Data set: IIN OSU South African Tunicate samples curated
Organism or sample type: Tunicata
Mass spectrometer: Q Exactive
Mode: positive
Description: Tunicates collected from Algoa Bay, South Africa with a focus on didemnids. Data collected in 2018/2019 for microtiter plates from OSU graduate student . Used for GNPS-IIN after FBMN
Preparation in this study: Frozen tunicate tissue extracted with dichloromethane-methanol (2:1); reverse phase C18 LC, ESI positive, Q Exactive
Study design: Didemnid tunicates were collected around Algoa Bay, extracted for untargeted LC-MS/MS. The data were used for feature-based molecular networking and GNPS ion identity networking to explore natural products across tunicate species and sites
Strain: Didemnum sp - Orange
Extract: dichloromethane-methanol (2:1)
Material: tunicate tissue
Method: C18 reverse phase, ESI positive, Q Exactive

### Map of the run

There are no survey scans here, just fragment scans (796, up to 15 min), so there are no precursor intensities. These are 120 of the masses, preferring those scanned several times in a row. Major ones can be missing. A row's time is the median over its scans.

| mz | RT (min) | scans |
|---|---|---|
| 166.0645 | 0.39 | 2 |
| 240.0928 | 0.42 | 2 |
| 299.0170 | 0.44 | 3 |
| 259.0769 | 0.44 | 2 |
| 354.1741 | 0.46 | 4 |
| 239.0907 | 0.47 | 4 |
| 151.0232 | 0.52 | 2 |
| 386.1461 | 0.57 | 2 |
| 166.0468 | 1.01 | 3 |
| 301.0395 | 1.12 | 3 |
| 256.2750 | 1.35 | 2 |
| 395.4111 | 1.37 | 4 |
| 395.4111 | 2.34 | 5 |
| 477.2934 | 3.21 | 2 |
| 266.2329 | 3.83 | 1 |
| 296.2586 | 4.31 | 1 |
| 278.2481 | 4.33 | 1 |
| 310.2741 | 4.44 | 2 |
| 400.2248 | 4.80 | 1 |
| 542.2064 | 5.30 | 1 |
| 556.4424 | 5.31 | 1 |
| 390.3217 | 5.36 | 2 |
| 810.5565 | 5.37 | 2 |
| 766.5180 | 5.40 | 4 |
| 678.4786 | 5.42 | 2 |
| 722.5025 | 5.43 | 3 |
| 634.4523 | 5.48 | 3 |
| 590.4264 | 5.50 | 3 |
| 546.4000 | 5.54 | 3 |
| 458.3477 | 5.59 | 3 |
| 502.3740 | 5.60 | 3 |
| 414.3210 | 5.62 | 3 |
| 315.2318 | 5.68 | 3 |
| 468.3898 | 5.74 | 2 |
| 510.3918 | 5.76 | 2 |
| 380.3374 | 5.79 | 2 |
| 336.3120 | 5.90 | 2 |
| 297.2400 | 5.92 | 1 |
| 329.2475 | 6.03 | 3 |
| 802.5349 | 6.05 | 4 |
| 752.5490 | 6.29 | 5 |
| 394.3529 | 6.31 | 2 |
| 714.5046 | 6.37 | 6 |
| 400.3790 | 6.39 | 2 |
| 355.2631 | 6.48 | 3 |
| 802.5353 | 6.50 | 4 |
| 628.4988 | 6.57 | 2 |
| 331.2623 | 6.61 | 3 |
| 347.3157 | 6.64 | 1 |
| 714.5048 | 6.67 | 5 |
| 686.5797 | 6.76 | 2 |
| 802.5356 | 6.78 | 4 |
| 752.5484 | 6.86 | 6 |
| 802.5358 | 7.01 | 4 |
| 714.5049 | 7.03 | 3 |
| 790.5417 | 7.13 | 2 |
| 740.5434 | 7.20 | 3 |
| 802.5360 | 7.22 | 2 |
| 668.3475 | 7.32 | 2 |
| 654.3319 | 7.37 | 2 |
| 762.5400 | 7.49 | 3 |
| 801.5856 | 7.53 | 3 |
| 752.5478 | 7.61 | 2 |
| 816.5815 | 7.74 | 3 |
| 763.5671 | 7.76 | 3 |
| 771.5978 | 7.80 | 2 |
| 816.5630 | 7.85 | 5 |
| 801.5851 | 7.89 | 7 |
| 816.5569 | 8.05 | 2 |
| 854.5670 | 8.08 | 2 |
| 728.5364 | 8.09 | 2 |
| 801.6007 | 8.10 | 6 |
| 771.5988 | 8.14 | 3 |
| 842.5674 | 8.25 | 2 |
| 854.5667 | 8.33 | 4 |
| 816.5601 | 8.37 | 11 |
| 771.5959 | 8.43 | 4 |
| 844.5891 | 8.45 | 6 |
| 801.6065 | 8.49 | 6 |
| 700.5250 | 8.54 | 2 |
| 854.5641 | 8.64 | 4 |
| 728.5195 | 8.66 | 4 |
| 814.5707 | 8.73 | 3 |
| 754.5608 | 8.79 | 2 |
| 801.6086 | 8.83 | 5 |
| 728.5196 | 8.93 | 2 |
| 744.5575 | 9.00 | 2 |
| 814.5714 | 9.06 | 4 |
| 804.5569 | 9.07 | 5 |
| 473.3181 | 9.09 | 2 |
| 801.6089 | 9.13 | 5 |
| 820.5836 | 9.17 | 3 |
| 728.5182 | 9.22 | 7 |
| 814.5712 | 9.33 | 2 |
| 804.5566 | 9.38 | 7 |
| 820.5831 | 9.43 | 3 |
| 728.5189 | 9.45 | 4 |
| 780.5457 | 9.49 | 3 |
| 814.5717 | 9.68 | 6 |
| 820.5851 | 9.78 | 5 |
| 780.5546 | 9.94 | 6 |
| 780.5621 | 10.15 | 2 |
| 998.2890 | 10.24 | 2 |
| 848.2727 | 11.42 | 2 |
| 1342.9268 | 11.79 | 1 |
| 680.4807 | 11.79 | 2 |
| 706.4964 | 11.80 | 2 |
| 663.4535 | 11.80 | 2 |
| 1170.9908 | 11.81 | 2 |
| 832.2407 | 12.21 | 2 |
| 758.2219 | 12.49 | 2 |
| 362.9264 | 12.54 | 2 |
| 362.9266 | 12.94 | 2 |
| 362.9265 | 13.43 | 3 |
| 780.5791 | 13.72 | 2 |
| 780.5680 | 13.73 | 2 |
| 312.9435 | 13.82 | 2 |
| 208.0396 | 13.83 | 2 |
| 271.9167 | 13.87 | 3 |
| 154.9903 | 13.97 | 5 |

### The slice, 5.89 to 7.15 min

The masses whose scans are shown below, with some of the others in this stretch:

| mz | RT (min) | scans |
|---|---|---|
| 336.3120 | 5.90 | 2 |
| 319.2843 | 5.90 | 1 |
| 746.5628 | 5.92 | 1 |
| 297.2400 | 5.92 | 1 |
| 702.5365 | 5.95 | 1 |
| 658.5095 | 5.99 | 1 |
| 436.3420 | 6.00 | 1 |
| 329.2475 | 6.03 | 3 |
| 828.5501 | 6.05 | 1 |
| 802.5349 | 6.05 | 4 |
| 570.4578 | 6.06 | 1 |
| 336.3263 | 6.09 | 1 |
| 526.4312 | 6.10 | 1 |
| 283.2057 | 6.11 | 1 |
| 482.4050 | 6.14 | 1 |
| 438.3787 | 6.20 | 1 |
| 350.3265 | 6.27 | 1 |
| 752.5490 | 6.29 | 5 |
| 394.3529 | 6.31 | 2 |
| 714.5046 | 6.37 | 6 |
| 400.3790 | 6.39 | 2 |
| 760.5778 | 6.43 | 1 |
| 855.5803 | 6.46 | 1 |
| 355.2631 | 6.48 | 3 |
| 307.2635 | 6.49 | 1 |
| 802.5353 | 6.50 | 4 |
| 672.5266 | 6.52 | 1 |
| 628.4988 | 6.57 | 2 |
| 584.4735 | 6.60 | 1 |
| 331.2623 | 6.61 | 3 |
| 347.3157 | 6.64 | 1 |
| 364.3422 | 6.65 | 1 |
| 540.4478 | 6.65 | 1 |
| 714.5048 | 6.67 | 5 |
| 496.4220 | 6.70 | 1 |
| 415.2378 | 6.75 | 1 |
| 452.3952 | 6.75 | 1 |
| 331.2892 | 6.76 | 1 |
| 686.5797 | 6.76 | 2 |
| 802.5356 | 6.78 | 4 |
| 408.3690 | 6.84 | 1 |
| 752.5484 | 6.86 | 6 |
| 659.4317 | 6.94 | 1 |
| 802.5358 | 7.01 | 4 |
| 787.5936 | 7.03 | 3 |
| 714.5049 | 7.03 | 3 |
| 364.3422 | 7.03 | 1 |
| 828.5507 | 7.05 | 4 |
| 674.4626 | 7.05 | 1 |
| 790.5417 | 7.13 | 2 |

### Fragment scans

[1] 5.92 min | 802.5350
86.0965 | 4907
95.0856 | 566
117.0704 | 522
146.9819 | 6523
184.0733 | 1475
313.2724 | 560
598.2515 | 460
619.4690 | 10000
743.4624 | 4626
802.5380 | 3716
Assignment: C44H78NNaO8P+; most likely C44H78NO8P as [M+Na]+. No structure assigned. Confidence 0.94. Likely class: Glycerophospholipids.
Peaks: 86.0965 = C5H12N+; 95.0856 = C7H11+; 117.0704 = C9H9+; 146.9819 = C2H5NaO4P+; 313.2724 = C19H37O3+; 743.4624 = C41H69NaO8P+; 802.5380 = C44H78NNaO8P+ precursor

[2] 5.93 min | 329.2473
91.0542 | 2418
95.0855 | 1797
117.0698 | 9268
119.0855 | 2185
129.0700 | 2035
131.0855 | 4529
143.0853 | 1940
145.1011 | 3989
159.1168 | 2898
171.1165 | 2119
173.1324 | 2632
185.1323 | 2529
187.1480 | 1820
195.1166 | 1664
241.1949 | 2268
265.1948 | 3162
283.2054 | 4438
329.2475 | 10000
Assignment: Tentatively the lipid FA 20:5;O ethyl ester (C22H34O3, [M+H-H2O]+). Confidence 0.51.
Peaks: 91.0542 = C7H7+; 95.0855 = C7H11+; 117.0698 = C9H9+; 119.0855 = C9H11+; 129.0700 = C10H9+; 131.0855 = C10H11+; 143.0853 = C11H11+; 145.1011 = C11H13+; 159.1168 = C12H15+; 171.1165 = C13H15+; 173.1324 = C13H17+; 185.1323 = C14H17+; 187.1480 = C14H19+; 241.1949 = C18H25+; 265.1948 = C20H25+; 283.2054 = C20H27O+; 329.2475 = C22H33O2+ precursor

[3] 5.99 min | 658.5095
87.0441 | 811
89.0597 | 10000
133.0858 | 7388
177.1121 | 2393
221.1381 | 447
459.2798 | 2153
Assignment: C33H72NO11+; most likely C33H68O11 as [M+NH4]+. No structure assigned. Confidence 0.78. Likely class: Organooxygen compounds.
Peaks: 87.0441 = C4H7O2+; 89.0597 = C4H9O2+; 133.0858 = C6H13O3+; 177.1121 = C8H17O4+; 221.1381 = C10H21O5+; 459.2798 = C20H43O11+
Candidates for C33H68O11 [M+NH4]+, with the chance of each: C13-Alcohol-10-ethoxylate, CCCCCCCCCCCCCOCCOCCOCCOCCOCCOCCOCCOCCOCCOCCO (23%); CCCCCCCCCCCC(C)OCCOCCOCCOCCOCCOCCOCCOCCOCCOCCO (20%); CC(C)CCCCCCCCCCOCCOCCOCCOCCOCCOCCOCCOCCOCCOCCO (5%); something else (52%)

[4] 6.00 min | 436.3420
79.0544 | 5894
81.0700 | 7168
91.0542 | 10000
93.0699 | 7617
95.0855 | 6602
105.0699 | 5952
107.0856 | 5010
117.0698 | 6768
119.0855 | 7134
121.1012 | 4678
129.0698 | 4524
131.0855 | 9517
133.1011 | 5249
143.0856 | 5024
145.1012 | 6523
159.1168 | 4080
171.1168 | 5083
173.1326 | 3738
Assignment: Tentatively the lipid MG 23:5 (C26H42O4, [M+NH4]+). Confidence 0.63.
Peaks: 79.0544 = C6H7+; 81.0700 = C6H9+; 91.0542 = C7H7+; 93.0699 = C7H9+; 95.0855 = C7H11+; 105.0699 = C8H9+; 107.0856 = C8H11+; 117.0698 = C9H9+; 119.0855 = C9H11+; 121.1012 = C9H13+; 129.0698 = C10H9+; 131.0855 = C10H11+; 133.1011 = C10H13+; 143.0856 = C11H11+; 145.1012 = C11H13+; 159.1168 = C12H15+; 171.1168 = C13H15+; 173.1326 = C13H17+

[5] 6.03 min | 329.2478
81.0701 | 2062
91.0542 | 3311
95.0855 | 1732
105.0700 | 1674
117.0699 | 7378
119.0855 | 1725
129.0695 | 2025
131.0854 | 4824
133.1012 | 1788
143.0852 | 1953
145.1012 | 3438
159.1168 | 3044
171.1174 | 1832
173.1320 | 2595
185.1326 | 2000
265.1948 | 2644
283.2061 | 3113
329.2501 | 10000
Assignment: Level 3: C22H32O2 | [M+H]+ | FA 22:6 or isomer.
Peaks: 81.0701 = C6H9+; 91.0542 = C7H7+; 95.0855 = C7H11+; 105.0700 = C8H9+; 117.0699 = C9H9+; 119.0855 = C9H11+; 129.0695 = C10H9+; 131.0854 = C10H11+; 133.1012 = C10H13+; 143.0852 = C11H11+; 145.1012 = C11H13+; 159.1168 = C12H15+; 171.1174 = C13H15+; 173.1320 = C13H17+; 185.1326 = C14H17+; 329.2501 = C22H33O2+ precursor

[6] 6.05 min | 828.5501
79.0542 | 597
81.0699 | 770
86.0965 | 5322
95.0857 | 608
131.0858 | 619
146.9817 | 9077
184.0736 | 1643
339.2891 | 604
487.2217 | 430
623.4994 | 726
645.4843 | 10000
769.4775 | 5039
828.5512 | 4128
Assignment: C46H80NNaO8P+; most likely C46H80NO8P as [M+Na]+. No structure assigned. Confidence 0.81.
Peaks: 79.0542 = C6H7+; 81.0699 = C6H9+; 86.0965 = C5H12N+; 95.0857 = C7H11+; 131.0858 = C10H11+; 146.9817 = C2H5NaO4P+; 339.2891 = C21H39O3+; 487.2217 = C25H37NaO6P+; 769.4775 = C43H71NaO8P+; 828.5512 = C46H80NNaO8P+ precursor

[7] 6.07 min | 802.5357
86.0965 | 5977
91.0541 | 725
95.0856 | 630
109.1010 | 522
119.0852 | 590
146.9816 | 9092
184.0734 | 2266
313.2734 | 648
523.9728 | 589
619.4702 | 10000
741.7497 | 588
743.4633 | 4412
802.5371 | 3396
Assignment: C44H78NNaO8P+; most likely C44H78NO8P as [M+Na]+. No structure assigned. Confidence 0.94. Likely class: Glycerophospholipids.
Peaks: 86.0965 = C5H12N+; 91.0541 = C7H7+; 95.0856 = C7H11+; 109.1010 = C8H13+; 119.0852 = C9H11+; 146.9816 = C2H5NaO4P+; 313.2734 = C19H37O3+; 743.4633 = C41H69NaO8P+; 802.5371 = C44H78NNaO8P+ precursor

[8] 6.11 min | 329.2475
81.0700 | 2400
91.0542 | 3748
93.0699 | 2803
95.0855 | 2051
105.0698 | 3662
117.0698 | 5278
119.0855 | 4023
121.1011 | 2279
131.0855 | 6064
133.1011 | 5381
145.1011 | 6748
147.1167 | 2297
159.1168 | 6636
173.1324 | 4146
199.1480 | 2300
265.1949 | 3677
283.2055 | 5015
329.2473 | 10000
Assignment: Ion formula C22H33O2+; adduct and structure open. Confidence 1.00.
Peaks: 81.0700 = C6H9+; 91.0542 = C7H7+; 93.0699 = C7H9+; 95.0855 = C7H11+; 105.0698 = C8H9+; 117.0698 = C9H9+; 119.0855 = C9H11+; 121.1011 = C9H13+; 131.0855 = C10H11+; 133.1011 = C10H13+; 145.1011 = C11H13+; 147.1167 = C11H15+; 159.1168 = C12H15+; 173.1324 = C13H17+; 199.1480 = C15H19+; 265.1949 = C20H25+; 283.2055 = C20H27O+; 329.2473 = C22H33O2+ precursor

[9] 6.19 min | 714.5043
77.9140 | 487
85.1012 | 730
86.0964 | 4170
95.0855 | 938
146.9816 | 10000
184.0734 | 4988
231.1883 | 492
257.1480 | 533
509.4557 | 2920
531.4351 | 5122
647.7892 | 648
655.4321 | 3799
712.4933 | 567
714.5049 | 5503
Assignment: C37H74NNaO8P+; most likely C37H74NO8P as [M+Na]+. No structure assigned. Confidence 0.97. Likely class: Glycerophospholipids.
Peaks: 85.1012 = C6H13+; 86.0964 = C5H12N+; 95.0855 = C7H11+; 146.9816 = C2H5NaO4P+; 655.4321 = C34H65NaO8P+; 714.5049 = C37H74NNaO8P+ precursor

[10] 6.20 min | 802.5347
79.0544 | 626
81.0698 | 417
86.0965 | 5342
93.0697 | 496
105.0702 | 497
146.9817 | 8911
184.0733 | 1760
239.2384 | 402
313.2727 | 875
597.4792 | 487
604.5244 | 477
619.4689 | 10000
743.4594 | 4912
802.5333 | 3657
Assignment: C44H78NNaO8P+; most likely C44H78NO8P as [M+Na]+. No structure assigned. Confidence 0.94. Likely class: Glycerophospholipids.
Peaks: 79.0544 = C6H7+; 81.0698 = C6H9+; 86.0965 = C5H12N+; 93.0697 = C7H9+; 105.0702 = C8H9+; 146.9817 = C2H5NaO4P+; 313.2727 = C19H37O3+; 743.4594 = C41H69NaO8P+; 802.5333 = C44H78NNaO8P+ precursor

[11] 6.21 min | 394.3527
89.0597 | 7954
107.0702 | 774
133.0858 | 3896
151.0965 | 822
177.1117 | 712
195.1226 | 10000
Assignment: C21H48NO5+; most likely C21H44O5 as [M+NH4]+. No structure assigned. Confidence 0.98. Likely class: Organooxygen compounds.
Peaks: 107.0702 = C4H11O3+; 151.0965 = C6H15O4+; 195.1226 = C8H19O5+
Candidates for C21H44O5 [M+NH4]+, with the chance of each: 2-[2-[2-(2-tridecoxyethoxy)ethoxy]ethoxy]ethanol, CCCCCCCCCCCCCOCCOCCOCCOCCO (13%); 2-[2-[2-(2-tridecan-7-yloxyethoxy)ethoxy]ethoxy]ethanol, CCCCCCC(CCCCCC)OCCOCCOCCOCCO (6%); CCCCCCCCCCCC(C)OCCOCCOCCOCCO (in silico) (4%); something else (77%)

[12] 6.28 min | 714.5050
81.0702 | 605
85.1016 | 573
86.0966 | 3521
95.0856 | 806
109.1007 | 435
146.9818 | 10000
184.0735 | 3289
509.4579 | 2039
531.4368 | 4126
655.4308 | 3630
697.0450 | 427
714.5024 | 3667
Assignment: C37H74NNaO8P+; most likely C37H74NO8P as [M+Na]+. No structure assigned. Confidence 0.97. Likely class: Glycerophospholipids.
Peaks: 81.0702 = C6H9+; 85.1016 = C6H13+; 86.0966 = C5H12N+; 95.0856 = C7H11+; 109.1007 = C8H13+; 146.9818 = C2H5NaO4P+; 509.4579 = C32H61O4+; 531.4368 = C32H60NaO4+; 655.4308 = C34H65NaO8P+; 714.5024 = C37H74NNaO8P+ precursor

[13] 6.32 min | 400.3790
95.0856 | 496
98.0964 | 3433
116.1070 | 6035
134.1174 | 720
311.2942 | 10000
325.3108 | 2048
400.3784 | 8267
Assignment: C24H50NO3+; most likely C24H49NO3 as [M+H]+. No structure assigned. Confidence 0.98. Likely class: Fatty Acyls.
Peaks: 95.0856 = C7H11+; 98.0964 = C6H12N+; 116.1070 = C6H14NO+; 134.1174 = C6H16NO2+; 311.2942 = C20H39O2+; 325.3108 = C21H41O2+; 400.3784 = C24H50NO3+ precursor
Candidates for C24H49NO3 [M+H]+, with the chance of each: N,N-bis(2-hydroxypropyl)octadecanamide, CCCCCCCCCCCCCCCCCC(=O)N(CC(C)O)CC(C)O (17%); something else (83%)

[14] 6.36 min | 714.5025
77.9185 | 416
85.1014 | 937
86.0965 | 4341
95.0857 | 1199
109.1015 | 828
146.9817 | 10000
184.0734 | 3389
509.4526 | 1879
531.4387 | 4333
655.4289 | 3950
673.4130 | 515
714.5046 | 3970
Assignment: C37H74NNaO8P+; most likely C37H74NO8P as [M+Na]+. No structure assigned. Confidence 0.97. Likely class: Glycerophospholipids.
Peaks: 85.1014 = C6H13+; 86.0965 = C5H12N+; 95.0857 = C7H11+; 109.1015 = C8H13+; 146.9817 = C2H5NaO4P+; 509.4526 = C30H62NaO4+; 655.4289 = C34H65NaO8P+; 714.5046 = C37H74NNaO8P+ precursor

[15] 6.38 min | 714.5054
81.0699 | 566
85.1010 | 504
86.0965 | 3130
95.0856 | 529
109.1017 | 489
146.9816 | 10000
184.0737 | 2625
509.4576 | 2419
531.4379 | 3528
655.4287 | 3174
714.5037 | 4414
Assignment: C37H74NNaO8P+; most likely C37H74NO8P as [M+Na]+. No structure assigned. Confidence 0.97. Likely class: Glycerophospholipids.
Peaks: 81.0699 = C6H9+; 85.1010 = C6H13+; 86.0965 = C5H12N+; 95.0856 = C7H11+; 109.1017 = C8H13+; 146.9816 = C2H5NaO4P+; 509.4576 = C32H61O4+; 655.4287 = C34H65NaO8P+; 714.5037 = C37H74NNaO8P+ precursor

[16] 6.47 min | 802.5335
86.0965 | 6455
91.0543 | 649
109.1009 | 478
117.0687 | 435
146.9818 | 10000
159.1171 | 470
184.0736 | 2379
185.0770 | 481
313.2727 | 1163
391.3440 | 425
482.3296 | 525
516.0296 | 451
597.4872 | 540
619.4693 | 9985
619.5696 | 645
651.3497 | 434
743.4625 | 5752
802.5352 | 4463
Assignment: C44H78NNaO8P+; most likely C44H78NO8P as [M+Na]+. No structure assigned. Confidence 0.94.
Peaks: 86.0965 = C5H12N+; 91.0543 = C7H7+; 109.1009 = C8H13+; 146.9818 = C2H5NaO4P+; 159.1171 = C12H15+; 313.2727 = C19H37O3+; 743.4625 = C41H69NaO8P+; 802.5352 = C44H78NNaO8P+ precursor

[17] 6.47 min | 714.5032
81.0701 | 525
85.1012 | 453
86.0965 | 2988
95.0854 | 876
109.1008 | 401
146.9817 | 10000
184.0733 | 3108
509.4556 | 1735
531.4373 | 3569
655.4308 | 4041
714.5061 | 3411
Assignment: C37H74NNaO8P+; most likely C37H74NO8P as [M+Na]+. No structure assigned. Confidence 0.97. Likely class: Glycerophospholipids.
Peaks: 81.0701 = C6H9+; 85.1012 = C6H13+; 86.0965 = C5H12N+; 95.0854 = C7H11+; 109.1008 = C8H13+; 146.9817 = C2H5NaO4P+; 531.4373 = C32H60NaO4+; 655.4308 = C34H65NaO8P+; 714.5061 = C37H74NNaO8P+ precursor

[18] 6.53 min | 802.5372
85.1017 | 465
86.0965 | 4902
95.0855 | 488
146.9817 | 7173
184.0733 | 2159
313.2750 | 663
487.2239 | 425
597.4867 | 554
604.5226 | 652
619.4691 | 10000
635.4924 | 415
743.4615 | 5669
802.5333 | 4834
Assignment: C44H78NNaO8P+; most likely C44H78NO8P as [M+Na]+. No structure assigned. Confidence 0.95. Likely class: Glycerophospholipids.
Peaks: 85.1017 = C6H13+; 86.0965 = C5H12N+; 95.0855 = C7H11+; 146.9817 = C2H5NaO4P+; 313.2750 = C19H37O3+; 487.2239 = C25H37NaO6P+; 743.4615 = C41H69NaO8P+; 802.5333 = C44H78NNaO8P+ precursor

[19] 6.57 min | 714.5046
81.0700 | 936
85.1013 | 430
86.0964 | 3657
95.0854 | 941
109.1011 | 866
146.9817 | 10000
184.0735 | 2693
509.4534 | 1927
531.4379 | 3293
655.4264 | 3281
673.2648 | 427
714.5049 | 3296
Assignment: C37H74NNaO8P+; most likely C37H74NO8P as [M+Na]+. No structure assigned. Confidence 0.97. Likely class: Glycerophospholipids.
Peaks: 81.0700 = C6H9+; 85.1013 = C6H13+; 86.0964 = C5H12N+; 95.0854 = C7H11+; 109.1011 = C8H13+; 146.9817 = C2H5NaO4P+; 509.4534 = C30H62NaO4+; 714.5049 = C37H74NNaO8P+ precursor

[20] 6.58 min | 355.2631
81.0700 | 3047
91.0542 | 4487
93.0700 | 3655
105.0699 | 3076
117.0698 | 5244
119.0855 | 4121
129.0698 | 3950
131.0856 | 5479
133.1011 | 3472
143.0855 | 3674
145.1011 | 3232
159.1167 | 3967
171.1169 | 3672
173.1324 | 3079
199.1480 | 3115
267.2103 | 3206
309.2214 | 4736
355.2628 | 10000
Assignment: Ion formula C24H35O2+; adduct and structure open. Confidence 0.99.
Peaks: 81.0700 = C6H9+; 91.0542 = C7H7+; 93.0700 = C7H9+; 105.0699 = C8H9+; 117.0698 = C9H9+; 119.0855 = C9H11+; 129.0698 = C10H9+; 131.0856 = C10H11+; 133.1011 = C10H13+; 143.0855 = C11H11+; 145.1011 = C11H13+; 159.1167 = C12H15+; 171.1169 = C13H15+; 173.1324 = C13H17+; 199.1480 = C15H19+; 267.2103 = C20H27+; 309.2214 = C22H29O+; 355.2628 = C24H35O2+ precursor

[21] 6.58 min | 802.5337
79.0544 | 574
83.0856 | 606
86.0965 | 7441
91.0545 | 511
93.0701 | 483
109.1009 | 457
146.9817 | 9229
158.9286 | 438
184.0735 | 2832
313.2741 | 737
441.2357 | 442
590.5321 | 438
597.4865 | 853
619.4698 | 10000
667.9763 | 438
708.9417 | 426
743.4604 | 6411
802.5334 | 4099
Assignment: C44H78NNaO8P+; most likely C44H78NO8P as [M+Na]+. No structure assigned. Confidence 0.94. Likely class: Glycerophospholipids.
Peaks: 79.0544 = C6H7+; 83.0856 = C6H11+; 86.0965 = C5H12N+; 91.0545 = C7H7+; 93.0701 = C7H9+; 109.1009 = C8H13+; 146.9817 = C2H5NaO4P+; 313.2741 = C19H37O3+; 743.4604 = C41H69NaO8P+; 802.5334 = C44H78NNaO8P+ precursor

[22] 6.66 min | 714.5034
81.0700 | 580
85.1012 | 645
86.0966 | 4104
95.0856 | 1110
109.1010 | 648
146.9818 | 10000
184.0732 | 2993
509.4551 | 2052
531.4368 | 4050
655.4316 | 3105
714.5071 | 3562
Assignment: C37H74NNaO8P+; most likely C37H74NO8P as [M+Na]+. No structure assigned. Confidence 0.97. Likely class: Glycerophospholipids.
Peaks: 81.0700 = C6H9+; 85.1012 = C6H13+; 86.0966 = C5H12N+; 95.0856 = C7H11+; 109.1010 = C8H13+; 146.9818 = C2H5NaO4P+; 531.4368 = C32H60NaO4+; 655.4316 = C34H65NaO8P+; 714.5071 = C37H74NNaO8P+ precursor

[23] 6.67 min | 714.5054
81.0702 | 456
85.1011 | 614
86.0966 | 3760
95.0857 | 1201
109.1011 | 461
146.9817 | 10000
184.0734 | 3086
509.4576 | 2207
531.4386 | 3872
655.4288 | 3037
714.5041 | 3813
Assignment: C37H74NNaO8P+; most likely C37H74NO8P as [M+Na]+. No structure assigned. Confidence 0.97. Likely class: Glycerophospholipids.
Peaks: 81.0702 = C6H9+; 85.1011 = C6H13+; 86.0966 = C5H12N+; 95.0857 = C7H11+; 109.1011 = C8H13+; 146.9817 = C2H5NaO4P+; 509.4576 = C32H61O4+; 655.4288 = C34H65NaO8P+; 714.5041 = C37H74NNaO8P+ precursor

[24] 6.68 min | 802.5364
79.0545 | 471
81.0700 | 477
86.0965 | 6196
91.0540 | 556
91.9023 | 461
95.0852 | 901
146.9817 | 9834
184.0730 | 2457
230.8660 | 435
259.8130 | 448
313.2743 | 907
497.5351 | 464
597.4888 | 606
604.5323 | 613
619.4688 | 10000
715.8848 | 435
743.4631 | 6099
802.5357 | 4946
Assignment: C44H78NNaO8P+; most likely C44H78NO8P as [M+Na]+. No structure assigned. Confidence 0.94. Likely class: Glycerophospholipids.
Peaks: 79.0545 = C6H7+; 81.0700 = C6H9+; 86.0965 = C5H12N+; 91.0540 = C7H7+; 95.0852 = C7H11+; 146.9817 = C2H5NaO4P+; 313.2743 = C19H37O3+; 743.4631 = C41H69NaO8P+; 802.5357 = C44H78NNaO8P+ precursor

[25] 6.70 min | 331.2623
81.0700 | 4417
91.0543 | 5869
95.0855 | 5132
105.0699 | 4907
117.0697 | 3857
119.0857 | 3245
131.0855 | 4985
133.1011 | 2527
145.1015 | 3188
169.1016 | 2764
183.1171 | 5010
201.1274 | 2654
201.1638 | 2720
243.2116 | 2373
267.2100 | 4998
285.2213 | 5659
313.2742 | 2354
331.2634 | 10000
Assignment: Ion formula C22H35O2+; adduct and structure open. Confidence 1.00. Likely class: Fatty Acyls.
Peaks: 81.0700 = C6H9+; 91.0543 = C7H7+; 95.0855 = C7H11+; 105.0699 = C8H9+; 117.0697 = C9H9+; 119.0857 = C9H11+; 131.0855 = C10H11+; 133.1011 = C10H13+; 145.1015 = C11H13+; 169.1016 = C13H13+; 201.1274 = C14H17O+; 201.1638 = C15H21+; 243.2116 = C18H27+; 267.2100 = C20H27+; 285.2213 = C20H29O+; 331.2634 = C22H35O2+ precursor

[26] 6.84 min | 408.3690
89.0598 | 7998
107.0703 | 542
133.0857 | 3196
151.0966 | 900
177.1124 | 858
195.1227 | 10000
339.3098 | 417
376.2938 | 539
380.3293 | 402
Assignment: Tentatively 2-[2-[2-(2-tetradecoxyethoxy)ethoxy]ethoxy]ethanol, CCCCCCCCCCCCCCOCCOCCOCCOCCO or a related isomer (C22H46O5, [M+NH4]+). Confidence 0.63. Likely class: Organooxygen compounds.
Peaks: 107.0703 = C4H11O3+; 151.0966 = C6H15O4+; 195.1227 = C8H19O5+

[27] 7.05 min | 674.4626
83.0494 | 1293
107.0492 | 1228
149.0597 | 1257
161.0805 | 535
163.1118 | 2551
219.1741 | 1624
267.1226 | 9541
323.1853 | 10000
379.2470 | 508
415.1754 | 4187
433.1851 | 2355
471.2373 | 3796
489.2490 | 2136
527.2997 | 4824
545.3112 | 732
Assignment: [M+NH4]+ of C39H60O8, probably CC(C)(C)c1cc(CCC(=O)OCC(CO)(CO)COC(=O)CCc2cc(C(C)(C)C)c(O)c(C(C)(C)C)c2)cc(C(C)(C)C)c1O. Confidence 0.77. Likely class: Benzene and substituted derivatives.
Peaks: 83.0494 = C5H7O+; 107.0492 = C7H7O+ hydroxybenzyl; 149.0597 = C9H9O2+; 161.0805 = C7H13O4+; 163.1118 = C11H15O+; 219.1741 = C15H23O+; 267.1226 = C14H19O5+; 323.1853 = C18H27O5+; 379.2470 = C22H35O5+; 433.1851 = C23H29O8+; 489.2490 = C27H37O8+; 545.3112 = C31H45O8+
Candidates for C39H60O8 [M+NH4]+, with the chance of each: CC(C)(C)c1cc(CCC(=O)OCC(CO)(CO)COC(=O)CCc2cc(C(C)(C)C)c(O)c(C(C)(C)C)c2)cc(C(C)(C)C)c1O (77%); something else (23%)

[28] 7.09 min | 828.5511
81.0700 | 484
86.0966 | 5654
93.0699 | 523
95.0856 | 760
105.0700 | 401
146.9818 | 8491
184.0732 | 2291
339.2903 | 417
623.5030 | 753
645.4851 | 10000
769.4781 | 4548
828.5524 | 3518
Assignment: C46H80NNaO8P+; most likely C46H80NO8P as [M+Na]+. No structure assigned. Confidence 0.82. Likely class: Glycerophospholipids.
Peaks: 81.0700 = C6H9+; 86.0966 = C5H12N+; 93.0699 = C7H9+; 95.0856 = C7H11+; 105.0700 = C8H9+; 146.9818 = C2H5NaO4P+; 339.2903 = C21H39O3+; 769.4781 = C43H71NaO8P+; 828.5524 = C46H80NNaO8P+ precursor

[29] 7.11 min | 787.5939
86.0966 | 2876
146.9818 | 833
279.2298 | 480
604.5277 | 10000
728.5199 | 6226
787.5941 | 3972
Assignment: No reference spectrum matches. Formula: undetermined. Mass differences fit C3H9N to 728.5199. Low-mass fragments fit 86.0966 C5H12N+.

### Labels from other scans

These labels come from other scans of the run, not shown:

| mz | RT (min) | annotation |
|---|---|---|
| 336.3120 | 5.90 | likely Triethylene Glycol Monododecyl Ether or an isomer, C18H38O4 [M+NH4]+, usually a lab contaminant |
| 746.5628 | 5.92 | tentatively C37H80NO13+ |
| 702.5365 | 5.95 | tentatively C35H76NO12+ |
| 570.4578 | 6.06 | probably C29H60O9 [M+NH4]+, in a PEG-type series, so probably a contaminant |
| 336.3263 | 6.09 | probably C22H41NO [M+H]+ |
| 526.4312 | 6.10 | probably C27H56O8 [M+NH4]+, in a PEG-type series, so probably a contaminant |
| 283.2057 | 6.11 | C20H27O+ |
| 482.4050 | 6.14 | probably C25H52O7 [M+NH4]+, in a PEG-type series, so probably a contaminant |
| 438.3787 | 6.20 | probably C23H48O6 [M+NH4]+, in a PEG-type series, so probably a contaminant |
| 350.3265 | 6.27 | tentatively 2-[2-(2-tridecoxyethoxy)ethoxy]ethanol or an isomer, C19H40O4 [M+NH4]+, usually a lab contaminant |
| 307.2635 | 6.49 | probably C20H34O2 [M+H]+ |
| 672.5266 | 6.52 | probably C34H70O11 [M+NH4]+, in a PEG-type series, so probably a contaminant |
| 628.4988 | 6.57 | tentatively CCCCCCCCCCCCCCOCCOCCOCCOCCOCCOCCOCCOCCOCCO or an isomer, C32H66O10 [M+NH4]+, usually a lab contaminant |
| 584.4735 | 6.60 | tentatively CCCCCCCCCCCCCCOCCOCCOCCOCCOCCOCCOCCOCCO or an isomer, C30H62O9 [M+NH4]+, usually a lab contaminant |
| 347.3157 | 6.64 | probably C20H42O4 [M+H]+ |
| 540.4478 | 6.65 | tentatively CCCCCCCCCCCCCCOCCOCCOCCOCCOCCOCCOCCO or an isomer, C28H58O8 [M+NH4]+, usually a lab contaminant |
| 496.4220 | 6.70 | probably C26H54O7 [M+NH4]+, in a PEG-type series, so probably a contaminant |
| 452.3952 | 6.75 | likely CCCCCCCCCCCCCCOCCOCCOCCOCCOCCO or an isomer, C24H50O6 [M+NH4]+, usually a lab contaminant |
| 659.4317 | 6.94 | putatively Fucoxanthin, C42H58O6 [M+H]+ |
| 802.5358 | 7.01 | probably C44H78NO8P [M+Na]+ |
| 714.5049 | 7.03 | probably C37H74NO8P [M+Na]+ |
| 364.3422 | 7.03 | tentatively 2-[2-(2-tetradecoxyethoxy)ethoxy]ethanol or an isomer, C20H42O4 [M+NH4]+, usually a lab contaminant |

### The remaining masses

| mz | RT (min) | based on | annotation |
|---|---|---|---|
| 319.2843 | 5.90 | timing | probably [M+H]+ of the molecule that gives 336.3120 (likely Triethylene Glycol Monododecyl Ether or an isomer), usually a lab contaminant |
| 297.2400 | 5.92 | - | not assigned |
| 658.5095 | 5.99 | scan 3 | probably C33H68O11 [M+NH4]+ |
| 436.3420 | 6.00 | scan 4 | tentatively MG 23:5, C26H42O4 [M+NH4]+ |
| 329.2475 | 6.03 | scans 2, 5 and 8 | tentatively FA 20:5;O ethyl ester, C22H34O3 [M+H-H2O]+ |
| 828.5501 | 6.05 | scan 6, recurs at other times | probably C46H80NO8P [M+Na]+ (perhaps background, or a peak's tail) |
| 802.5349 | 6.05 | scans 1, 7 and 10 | probably C44H78NO8P [M+Na]+ |
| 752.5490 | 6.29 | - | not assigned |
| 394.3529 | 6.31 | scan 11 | probably C21H44O5 [M+NH4]+, in a PEG-type series, so probably a contaminant |
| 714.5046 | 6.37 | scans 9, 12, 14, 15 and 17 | probably C37H74NO8P [M+Na]+ |
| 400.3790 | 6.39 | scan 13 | probably C24H49NO3 [M+H]+ |
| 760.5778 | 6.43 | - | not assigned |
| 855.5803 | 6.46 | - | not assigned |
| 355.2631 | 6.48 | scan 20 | C24H35O2+ |
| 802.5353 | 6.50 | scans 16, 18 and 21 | probably C44H78NO8P [M+Na]+ |
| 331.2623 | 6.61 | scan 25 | C22H35O2+ |
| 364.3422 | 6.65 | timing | probably [M+NH4]+ of the molecule that gives 347.3157 (C20H42O4) |
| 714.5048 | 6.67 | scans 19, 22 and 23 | probably C37H74NO8P [M+Na]+ |
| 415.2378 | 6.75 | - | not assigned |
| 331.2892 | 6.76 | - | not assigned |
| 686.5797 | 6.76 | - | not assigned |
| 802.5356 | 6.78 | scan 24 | probably C44H78NO8P [M+Na]+ |
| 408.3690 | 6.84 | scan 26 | tentatively 2-[2-[2-(2-tetradecoxyethoxy)ethoxy]ethoxy]ethanol or an isomer, C22H46O5 [M+NH4]+, usually a lab contaminant |
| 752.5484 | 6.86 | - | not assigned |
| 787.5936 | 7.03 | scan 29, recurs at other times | not assigned (perhaps background, or a peak's tail) |
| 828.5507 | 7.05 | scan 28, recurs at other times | probably C46H80NO8P [M+Na]+ (perhaps background, or a peak's tail) |
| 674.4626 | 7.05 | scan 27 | likely CC(C)(C)c1cc(CCC(=O)OCC(CO)(CO)COC(=O)CCc2cc(C(C)(C)C)c(O)c(C(C)(C)C)c2)cc(C(C)(C)C)c1O, C39H60O8 [M+NH4]+, usually a lab contaminant |
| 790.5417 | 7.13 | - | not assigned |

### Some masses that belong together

- At 5.90 min, 2 masses probably come from one molecule, likely Triethylene Glycol Monododecyl Ether or an isomer (C18H38O4), usually a lab contaminant: 336.3120 [M+NH4]+ and 319.2843 [M+H]+.
- At 6.64 min, 2 masses probably come from one molecule, C20H42O4: 347.3157 [M+H]+ and 364.3422 [M+NH4]+.